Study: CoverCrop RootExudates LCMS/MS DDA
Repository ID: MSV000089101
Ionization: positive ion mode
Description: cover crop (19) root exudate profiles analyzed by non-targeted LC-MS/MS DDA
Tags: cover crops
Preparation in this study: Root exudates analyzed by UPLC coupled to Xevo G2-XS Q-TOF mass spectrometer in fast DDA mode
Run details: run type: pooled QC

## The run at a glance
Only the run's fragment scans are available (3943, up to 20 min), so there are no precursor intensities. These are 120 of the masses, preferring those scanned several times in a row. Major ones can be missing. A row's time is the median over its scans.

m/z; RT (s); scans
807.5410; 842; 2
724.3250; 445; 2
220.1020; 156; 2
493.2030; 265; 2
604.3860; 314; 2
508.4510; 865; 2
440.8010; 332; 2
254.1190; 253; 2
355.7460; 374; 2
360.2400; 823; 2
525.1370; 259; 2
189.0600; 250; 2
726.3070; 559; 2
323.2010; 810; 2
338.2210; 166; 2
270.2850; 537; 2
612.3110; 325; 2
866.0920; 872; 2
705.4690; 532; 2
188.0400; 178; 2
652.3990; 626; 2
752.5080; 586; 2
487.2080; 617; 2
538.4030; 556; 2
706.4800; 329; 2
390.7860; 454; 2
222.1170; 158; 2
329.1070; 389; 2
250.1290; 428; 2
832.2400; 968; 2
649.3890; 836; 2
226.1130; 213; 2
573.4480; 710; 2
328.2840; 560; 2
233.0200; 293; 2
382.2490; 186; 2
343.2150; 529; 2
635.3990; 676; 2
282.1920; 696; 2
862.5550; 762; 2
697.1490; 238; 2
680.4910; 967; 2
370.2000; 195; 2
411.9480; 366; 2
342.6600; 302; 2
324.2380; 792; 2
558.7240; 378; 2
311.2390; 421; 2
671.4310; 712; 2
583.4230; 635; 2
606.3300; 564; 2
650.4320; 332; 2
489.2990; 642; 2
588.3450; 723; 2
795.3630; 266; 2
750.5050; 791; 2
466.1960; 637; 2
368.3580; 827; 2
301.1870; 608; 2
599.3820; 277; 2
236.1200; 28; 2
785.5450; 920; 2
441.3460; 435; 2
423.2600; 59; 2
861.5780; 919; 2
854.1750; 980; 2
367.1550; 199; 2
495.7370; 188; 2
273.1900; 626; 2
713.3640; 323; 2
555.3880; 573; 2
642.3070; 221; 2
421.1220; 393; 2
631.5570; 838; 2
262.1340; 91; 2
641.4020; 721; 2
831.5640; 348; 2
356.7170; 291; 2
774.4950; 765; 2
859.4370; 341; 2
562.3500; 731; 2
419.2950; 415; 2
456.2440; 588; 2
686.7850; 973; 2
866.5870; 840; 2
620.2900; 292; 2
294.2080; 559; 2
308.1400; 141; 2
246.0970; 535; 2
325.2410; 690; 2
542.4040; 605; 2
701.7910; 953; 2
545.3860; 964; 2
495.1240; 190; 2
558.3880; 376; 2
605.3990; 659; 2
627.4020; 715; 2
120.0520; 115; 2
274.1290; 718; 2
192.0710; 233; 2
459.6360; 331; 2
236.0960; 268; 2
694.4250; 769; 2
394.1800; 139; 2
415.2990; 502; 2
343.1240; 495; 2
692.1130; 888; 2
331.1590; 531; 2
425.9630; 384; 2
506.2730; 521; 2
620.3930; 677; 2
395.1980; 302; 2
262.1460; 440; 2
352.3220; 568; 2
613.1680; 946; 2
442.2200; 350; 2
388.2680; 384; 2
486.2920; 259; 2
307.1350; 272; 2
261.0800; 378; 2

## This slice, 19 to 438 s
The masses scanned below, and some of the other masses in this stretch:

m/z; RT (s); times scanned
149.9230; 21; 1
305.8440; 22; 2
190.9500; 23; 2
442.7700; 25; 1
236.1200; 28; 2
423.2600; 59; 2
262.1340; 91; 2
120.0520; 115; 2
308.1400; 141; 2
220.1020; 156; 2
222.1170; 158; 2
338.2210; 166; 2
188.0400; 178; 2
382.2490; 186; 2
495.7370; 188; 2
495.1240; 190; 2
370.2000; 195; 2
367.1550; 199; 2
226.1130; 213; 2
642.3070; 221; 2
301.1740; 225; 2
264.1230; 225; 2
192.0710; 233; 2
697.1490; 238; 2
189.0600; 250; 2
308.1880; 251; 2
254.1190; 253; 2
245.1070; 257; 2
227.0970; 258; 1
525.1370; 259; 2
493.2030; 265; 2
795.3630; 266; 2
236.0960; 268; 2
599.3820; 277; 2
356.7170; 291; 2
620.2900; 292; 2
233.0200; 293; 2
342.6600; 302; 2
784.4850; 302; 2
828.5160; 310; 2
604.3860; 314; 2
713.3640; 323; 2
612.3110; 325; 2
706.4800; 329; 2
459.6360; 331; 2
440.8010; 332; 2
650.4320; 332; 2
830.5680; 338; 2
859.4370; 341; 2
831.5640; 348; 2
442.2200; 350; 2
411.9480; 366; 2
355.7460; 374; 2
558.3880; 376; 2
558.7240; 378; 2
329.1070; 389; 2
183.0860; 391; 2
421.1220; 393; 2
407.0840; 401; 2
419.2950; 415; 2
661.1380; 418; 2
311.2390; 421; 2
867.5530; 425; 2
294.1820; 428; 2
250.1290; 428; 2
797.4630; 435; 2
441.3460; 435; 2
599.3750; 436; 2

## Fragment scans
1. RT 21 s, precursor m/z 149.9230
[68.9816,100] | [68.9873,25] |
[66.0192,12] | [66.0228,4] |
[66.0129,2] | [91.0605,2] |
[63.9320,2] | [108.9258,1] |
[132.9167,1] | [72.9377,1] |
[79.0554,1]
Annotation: Reads as inorganic or metal-containing ion. (p = 0.65)

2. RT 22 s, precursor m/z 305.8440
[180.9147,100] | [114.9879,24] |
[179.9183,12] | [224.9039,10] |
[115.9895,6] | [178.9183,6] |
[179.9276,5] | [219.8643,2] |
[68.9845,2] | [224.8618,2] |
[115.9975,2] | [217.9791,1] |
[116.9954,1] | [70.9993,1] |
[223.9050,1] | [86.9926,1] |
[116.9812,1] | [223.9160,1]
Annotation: Reads as inorganic or metal-containing ion. (p = 0.80)

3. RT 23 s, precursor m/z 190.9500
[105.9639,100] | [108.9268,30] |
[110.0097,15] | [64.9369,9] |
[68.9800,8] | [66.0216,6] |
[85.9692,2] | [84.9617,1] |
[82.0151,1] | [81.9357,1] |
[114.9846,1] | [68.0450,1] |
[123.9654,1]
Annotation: Reads as inorganic or metal-containing ion. (p = 0.80)

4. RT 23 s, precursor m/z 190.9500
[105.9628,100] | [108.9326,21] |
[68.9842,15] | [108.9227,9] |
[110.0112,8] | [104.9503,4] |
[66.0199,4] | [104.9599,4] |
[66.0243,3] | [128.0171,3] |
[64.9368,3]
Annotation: Reads as inorganic or metal-containing ion. (p = 0.80)

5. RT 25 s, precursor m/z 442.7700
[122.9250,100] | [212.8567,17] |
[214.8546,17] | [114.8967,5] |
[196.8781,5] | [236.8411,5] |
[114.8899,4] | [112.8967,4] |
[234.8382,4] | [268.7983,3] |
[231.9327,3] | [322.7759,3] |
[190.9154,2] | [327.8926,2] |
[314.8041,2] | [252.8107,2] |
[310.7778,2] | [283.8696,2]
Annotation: Reads as inorganic or metal-containing ion. (p = 0.65)

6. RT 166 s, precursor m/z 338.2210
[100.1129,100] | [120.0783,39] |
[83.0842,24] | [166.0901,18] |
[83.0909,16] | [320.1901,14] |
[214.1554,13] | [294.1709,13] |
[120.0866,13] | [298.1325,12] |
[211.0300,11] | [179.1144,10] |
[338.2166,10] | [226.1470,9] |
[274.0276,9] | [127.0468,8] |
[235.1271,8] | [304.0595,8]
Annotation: Best ion formula, uncertain: C21H28N3O+. (p = 0.65).
Assigned peaks:
100.1129 C6H14N+
83.0842 C6H11+
Candidates for C21H27N3O [M+H]+, with the chance of each:
Metodesnitazene, CCN(CC)CCn1c(Cc2ccc(OC)cc2)nc2ccccc21, p=0.50
other, p=0.50

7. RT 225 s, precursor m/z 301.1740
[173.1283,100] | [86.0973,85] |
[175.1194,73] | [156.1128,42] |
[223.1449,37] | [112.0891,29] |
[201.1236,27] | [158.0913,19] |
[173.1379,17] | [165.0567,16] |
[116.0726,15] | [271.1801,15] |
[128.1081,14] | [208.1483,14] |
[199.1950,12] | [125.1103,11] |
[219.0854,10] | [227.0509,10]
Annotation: Best ion formula, uncertain: C14H25N2O5+. The call may need more than this one scan. (p = 0.53).
Assigned peaks:
223.1449 C12H19N2O2+ (C2H6O3 lost)
201.1236 C9H17N2O3+
173.1283 C8H17N2O2+
128.1081 C7H14NO+
86.0973 C5H12N+

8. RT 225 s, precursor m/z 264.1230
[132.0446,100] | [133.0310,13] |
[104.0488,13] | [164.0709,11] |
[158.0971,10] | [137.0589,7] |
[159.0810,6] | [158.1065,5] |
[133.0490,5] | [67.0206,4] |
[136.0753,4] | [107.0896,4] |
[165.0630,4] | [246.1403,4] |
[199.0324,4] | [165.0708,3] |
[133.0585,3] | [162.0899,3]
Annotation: Best ion formula, uncertain: C14H18NO4+. (p = 0.71).
Assigned peaks:
164.0709 C9H10NO2+
159.0810 C11H11O+
158.0971 C11H12N+
137.0589 C8H9O2+
136.0753 C8H10NO+
132.0446 C8H6NO+
104.0488 C7H6N+

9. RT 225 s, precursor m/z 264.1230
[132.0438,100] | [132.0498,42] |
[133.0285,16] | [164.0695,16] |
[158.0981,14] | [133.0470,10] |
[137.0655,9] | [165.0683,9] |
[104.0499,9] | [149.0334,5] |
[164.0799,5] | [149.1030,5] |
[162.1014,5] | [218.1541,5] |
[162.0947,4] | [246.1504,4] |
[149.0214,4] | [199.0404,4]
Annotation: Best ion formula, uncertain: C14H18NO4+. (p = 0.57).
Assigned peaks:
165.0683 C13H9+
164.0695 C9H10NO2+
133.0285 C8H5O2+
132.0438 C8H6NO+
104.0499 C7H6N+

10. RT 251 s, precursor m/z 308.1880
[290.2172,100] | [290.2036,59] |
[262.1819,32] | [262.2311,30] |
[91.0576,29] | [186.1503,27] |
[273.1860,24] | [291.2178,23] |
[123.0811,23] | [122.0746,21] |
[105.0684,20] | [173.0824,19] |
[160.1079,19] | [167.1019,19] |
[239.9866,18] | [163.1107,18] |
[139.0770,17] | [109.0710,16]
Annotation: Best ion formula, uncertain: C17H26NO4+. A better scan would help confirm this.

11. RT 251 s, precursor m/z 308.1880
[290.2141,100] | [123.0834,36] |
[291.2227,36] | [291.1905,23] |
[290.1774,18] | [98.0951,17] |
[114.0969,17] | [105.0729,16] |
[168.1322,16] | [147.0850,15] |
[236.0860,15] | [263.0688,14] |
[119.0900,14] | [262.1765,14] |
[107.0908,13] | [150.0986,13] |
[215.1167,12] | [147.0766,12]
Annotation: Best ion formula, uncertain: C17H26NO4+. A better scan would help confirm this. Some main peaks are unassigned, so the spectrum may be mixed.

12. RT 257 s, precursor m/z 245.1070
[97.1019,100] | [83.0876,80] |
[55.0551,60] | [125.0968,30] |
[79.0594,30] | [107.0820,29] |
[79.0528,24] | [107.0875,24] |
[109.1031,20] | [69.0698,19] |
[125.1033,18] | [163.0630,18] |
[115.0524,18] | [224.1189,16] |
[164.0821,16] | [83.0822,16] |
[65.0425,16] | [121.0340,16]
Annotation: Best ion formula, uncertain: C9H17N4O2S+. A better scan would help confirm this.

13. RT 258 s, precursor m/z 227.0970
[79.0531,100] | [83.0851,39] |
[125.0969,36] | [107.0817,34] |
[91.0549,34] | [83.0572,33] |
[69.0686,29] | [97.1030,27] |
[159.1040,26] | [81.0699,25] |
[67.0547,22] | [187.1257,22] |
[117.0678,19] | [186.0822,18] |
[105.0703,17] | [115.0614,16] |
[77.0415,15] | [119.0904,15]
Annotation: Best ion formula, uncertain: C9H15N4OS+. Another ion of the same compound would help confirm this. (p = 0.51).
Assigned peaks:
91.0549 C7H7+
83.0851 C6H11+
81.0699 C6H9+
79.0531 C6H7+
77.0415 C3H9S+
69.0686 C5H9+
67.0547 C5H7+

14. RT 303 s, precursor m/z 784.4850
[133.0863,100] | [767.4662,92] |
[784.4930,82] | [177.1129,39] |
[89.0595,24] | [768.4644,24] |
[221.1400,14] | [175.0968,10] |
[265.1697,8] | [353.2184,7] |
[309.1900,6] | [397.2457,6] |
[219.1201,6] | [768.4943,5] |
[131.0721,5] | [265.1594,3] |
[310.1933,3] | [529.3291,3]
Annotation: Best ion formula, uncertain: C34H74NO18+. (p = 0.80).
Assigned peaks:
784.4930 C34H74NO18+ precursor
768.4644 C33H70NO18+ (CH4 lost)
767.4662 C34H71O18+ (NH3 lost)
353.2184 C16H33O8+
309.1900 C14H29O7+
221.1400 C10H21O5+
177.1129 C8H17O4+
175.0968 C8H15O4+
133.0863 C6H13O3+
89.0595 C4H9O2+

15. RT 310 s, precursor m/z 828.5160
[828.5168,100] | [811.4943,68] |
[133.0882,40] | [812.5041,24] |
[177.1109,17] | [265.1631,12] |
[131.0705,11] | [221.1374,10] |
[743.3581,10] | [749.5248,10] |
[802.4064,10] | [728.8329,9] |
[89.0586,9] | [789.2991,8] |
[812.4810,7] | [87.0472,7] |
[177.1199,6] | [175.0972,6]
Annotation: Best ion formula, uncertain: C36H78NO19+. (p = 0.57).
Assigned peaks:
828.5168 C36H78NO19+ precursor
812.4810 C35H74NO19+ (CH4 lost)
811.4943 C36H75O19+ (NH3 lost)
265.1631 C12H25O6+
221.1374 C10H21O5+
177.1109 C8H17O4+
175.0972 C8H15O4+
131.0705 C6H11O3+
89.0586 C4H9O2+

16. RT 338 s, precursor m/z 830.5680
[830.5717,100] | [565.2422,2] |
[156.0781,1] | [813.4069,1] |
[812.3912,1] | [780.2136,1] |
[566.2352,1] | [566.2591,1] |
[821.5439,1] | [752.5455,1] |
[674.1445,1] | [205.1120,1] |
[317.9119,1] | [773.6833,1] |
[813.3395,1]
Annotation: Best ion formula, uncertain: C48H81NO8P+. A better scan would help confirm this.

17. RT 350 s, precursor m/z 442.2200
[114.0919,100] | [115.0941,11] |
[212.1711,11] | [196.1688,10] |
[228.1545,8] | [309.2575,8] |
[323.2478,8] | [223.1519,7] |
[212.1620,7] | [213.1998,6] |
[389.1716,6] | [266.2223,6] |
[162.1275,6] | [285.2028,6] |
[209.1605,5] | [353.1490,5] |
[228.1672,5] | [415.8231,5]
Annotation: [M+H]+ of C26H27N5O2; best candidate, uncertain: c1ccc(-c2nn3c(c2-c2ccnc4cc(OCCN5CCOCC5)ccc24)CCC3)nc1. (p = 0.62).
Assigned peaks:
162.1275 C11H16N+
114.0919 C6H12NO+
Candidates for C26H27N5O2 [M+H]+, with the chance of each:
c1ccc(-c2nn3c(c2-c2ccnc4cc(OCCN5CCOCC5)ccc24)CCC3)nc1, p=0.62
other, p=0.38

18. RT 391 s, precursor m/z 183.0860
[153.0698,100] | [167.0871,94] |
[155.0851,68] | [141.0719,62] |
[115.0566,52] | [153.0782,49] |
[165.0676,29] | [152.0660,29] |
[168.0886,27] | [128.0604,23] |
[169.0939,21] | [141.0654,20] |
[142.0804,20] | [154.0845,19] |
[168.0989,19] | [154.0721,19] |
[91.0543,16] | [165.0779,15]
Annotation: Best ion formula, uncertain: C6H15O6+. Some main peaks are unassigned, so the spectrum may be mixed.

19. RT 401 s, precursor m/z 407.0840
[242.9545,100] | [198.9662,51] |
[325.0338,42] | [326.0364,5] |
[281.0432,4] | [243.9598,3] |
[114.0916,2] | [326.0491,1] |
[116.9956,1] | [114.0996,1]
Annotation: Reads as inorganic or metal-containing ion. (p = 0.80)

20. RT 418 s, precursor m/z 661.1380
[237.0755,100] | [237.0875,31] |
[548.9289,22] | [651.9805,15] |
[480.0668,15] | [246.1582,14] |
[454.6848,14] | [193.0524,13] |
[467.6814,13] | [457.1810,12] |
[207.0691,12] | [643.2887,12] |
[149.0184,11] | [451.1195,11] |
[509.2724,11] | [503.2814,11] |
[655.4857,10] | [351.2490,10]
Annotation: Best ion formula, uncertain: C28H30NaO17+. (p = 0.57).
Assigned peaks:
237.0875 C14H14NaO2+

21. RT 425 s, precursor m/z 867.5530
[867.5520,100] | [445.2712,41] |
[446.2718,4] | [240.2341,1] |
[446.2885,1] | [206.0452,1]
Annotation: Best ion formula, uncertain: C40H84N4NaO10S2+. Another ion of the same compound would help confirm this. (p = 0.69)

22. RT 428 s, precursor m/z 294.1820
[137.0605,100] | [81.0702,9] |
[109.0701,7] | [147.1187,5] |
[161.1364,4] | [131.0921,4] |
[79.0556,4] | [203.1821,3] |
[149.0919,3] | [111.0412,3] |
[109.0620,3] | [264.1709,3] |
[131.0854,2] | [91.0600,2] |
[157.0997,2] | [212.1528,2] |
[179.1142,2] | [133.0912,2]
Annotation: Best ion formula, uncertain: C15H24N3O3+. (p = 0.57).
Assigned peaks:
137.0605 C8H9O2+
81.0702 C6H9+

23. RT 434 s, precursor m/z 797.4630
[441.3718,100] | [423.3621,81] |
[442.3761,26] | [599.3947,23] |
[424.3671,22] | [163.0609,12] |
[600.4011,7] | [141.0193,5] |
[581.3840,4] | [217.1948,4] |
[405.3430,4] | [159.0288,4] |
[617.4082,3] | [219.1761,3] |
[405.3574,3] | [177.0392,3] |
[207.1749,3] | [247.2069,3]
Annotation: [M+H]+ of C42H68O14; a weak lead is Soyasaponin III, CC1(C)CC(O)C2(C)CCC3(C)C(=CCC4C5(C)CCC(OC6OC(C(=O)O)C(O)C(O)C6OC6OC(CO)C(O)C(O)C6O)C(C)(CO)C5CCC43C)C2C1 or something close to it. (p = 0.66).
Assigned peaks:
581.3840 C29H57O11+
441.3718 C30H49O2+
423.3621 C30H47O+
217.1948 C16H25+
163.0609 C6H11O5+
141.0193 C6H5O4+

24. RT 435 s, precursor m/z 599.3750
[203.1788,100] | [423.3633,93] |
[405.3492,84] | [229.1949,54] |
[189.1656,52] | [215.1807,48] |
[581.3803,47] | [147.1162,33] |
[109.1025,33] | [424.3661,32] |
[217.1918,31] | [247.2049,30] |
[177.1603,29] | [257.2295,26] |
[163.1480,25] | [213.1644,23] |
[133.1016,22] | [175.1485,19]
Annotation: Best ion formula, uncertain: C36H55O5S+. (p = 0.56).
Assigned peaks:
405.3492 C30H45+
257.2295 C16H33S+
247.2049 C17H27O+
229.1949 C17H25+
213.1644 C16H21+
203.1788 C15H23+
175.1485 C13H19+
163.1480 C12H19+
147.1162 C11H15+
133.1016 C10H13+
109.1025 C8H13+

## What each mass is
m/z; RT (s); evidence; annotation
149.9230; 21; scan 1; probably an inorganic or metal-containing ion
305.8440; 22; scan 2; probably an inorganic or metal-containing ion
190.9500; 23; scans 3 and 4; probably an inorganic or metal-containing ion
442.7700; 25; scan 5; probably an inorganic or metal-containing ion
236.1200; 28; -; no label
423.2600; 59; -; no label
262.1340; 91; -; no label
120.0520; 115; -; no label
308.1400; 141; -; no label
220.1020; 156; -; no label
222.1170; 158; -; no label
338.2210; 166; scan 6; tentatively C21H28N3O+
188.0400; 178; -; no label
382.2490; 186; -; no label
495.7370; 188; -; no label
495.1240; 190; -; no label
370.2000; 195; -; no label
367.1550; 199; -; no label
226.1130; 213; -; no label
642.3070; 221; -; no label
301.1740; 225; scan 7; tentatively C14H25N2O5+
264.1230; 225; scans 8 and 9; tentatively C14H18NO4+
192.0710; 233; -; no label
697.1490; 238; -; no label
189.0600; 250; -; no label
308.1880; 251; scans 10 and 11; tentatively C17H26NO4+
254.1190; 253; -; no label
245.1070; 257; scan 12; tentatively C9H17N4O2S+
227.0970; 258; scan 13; tentatively C9H15N4OS+
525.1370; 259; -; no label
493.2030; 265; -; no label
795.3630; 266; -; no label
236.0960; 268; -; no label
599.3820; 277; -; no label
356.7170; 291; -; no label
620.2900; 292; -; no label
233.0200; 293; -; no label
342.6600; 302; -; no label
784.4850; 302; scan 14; tentatively C34H74NO18+
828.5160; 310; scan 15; tentatively C36H78NO19+
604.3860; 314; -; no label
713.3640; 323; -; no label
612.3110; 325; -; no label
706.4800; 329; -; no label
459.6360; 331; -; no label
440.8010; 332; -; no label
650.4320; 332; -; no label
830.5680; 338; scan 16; tentatively C48H81NO8P+
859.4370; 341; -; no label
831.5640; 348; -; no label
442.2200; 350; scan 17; tentatively c1ccc(-c2nn3c(c2-c2ccnc4cc(OCCN5CCOCC5)ccc24)CCC3)nc1, C26H27N5O2 [M+H]+
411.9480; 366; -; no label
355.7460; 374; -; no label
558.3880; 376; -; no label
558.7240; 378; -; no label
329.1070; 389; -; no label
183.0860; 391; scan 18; tentatively C6H15O6+ (the spectrum may be mixed)
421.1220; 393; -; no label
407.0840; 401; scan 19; probably an inorganic or metal-containing ion
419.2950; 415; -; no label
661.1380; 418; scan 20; tentatively C28H30NaO17+
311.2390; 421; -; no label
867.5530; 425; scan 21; tentatively C40H84N4NaO10S2+
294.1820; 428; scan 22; tentatively C15H24N3O3+
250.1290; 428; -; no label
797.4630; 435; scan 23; tentatively Soyasaponin III or an isomer, C42H68O14 [M+H]+
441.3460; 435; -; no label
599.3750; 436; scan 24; tentatively C36H55O5S+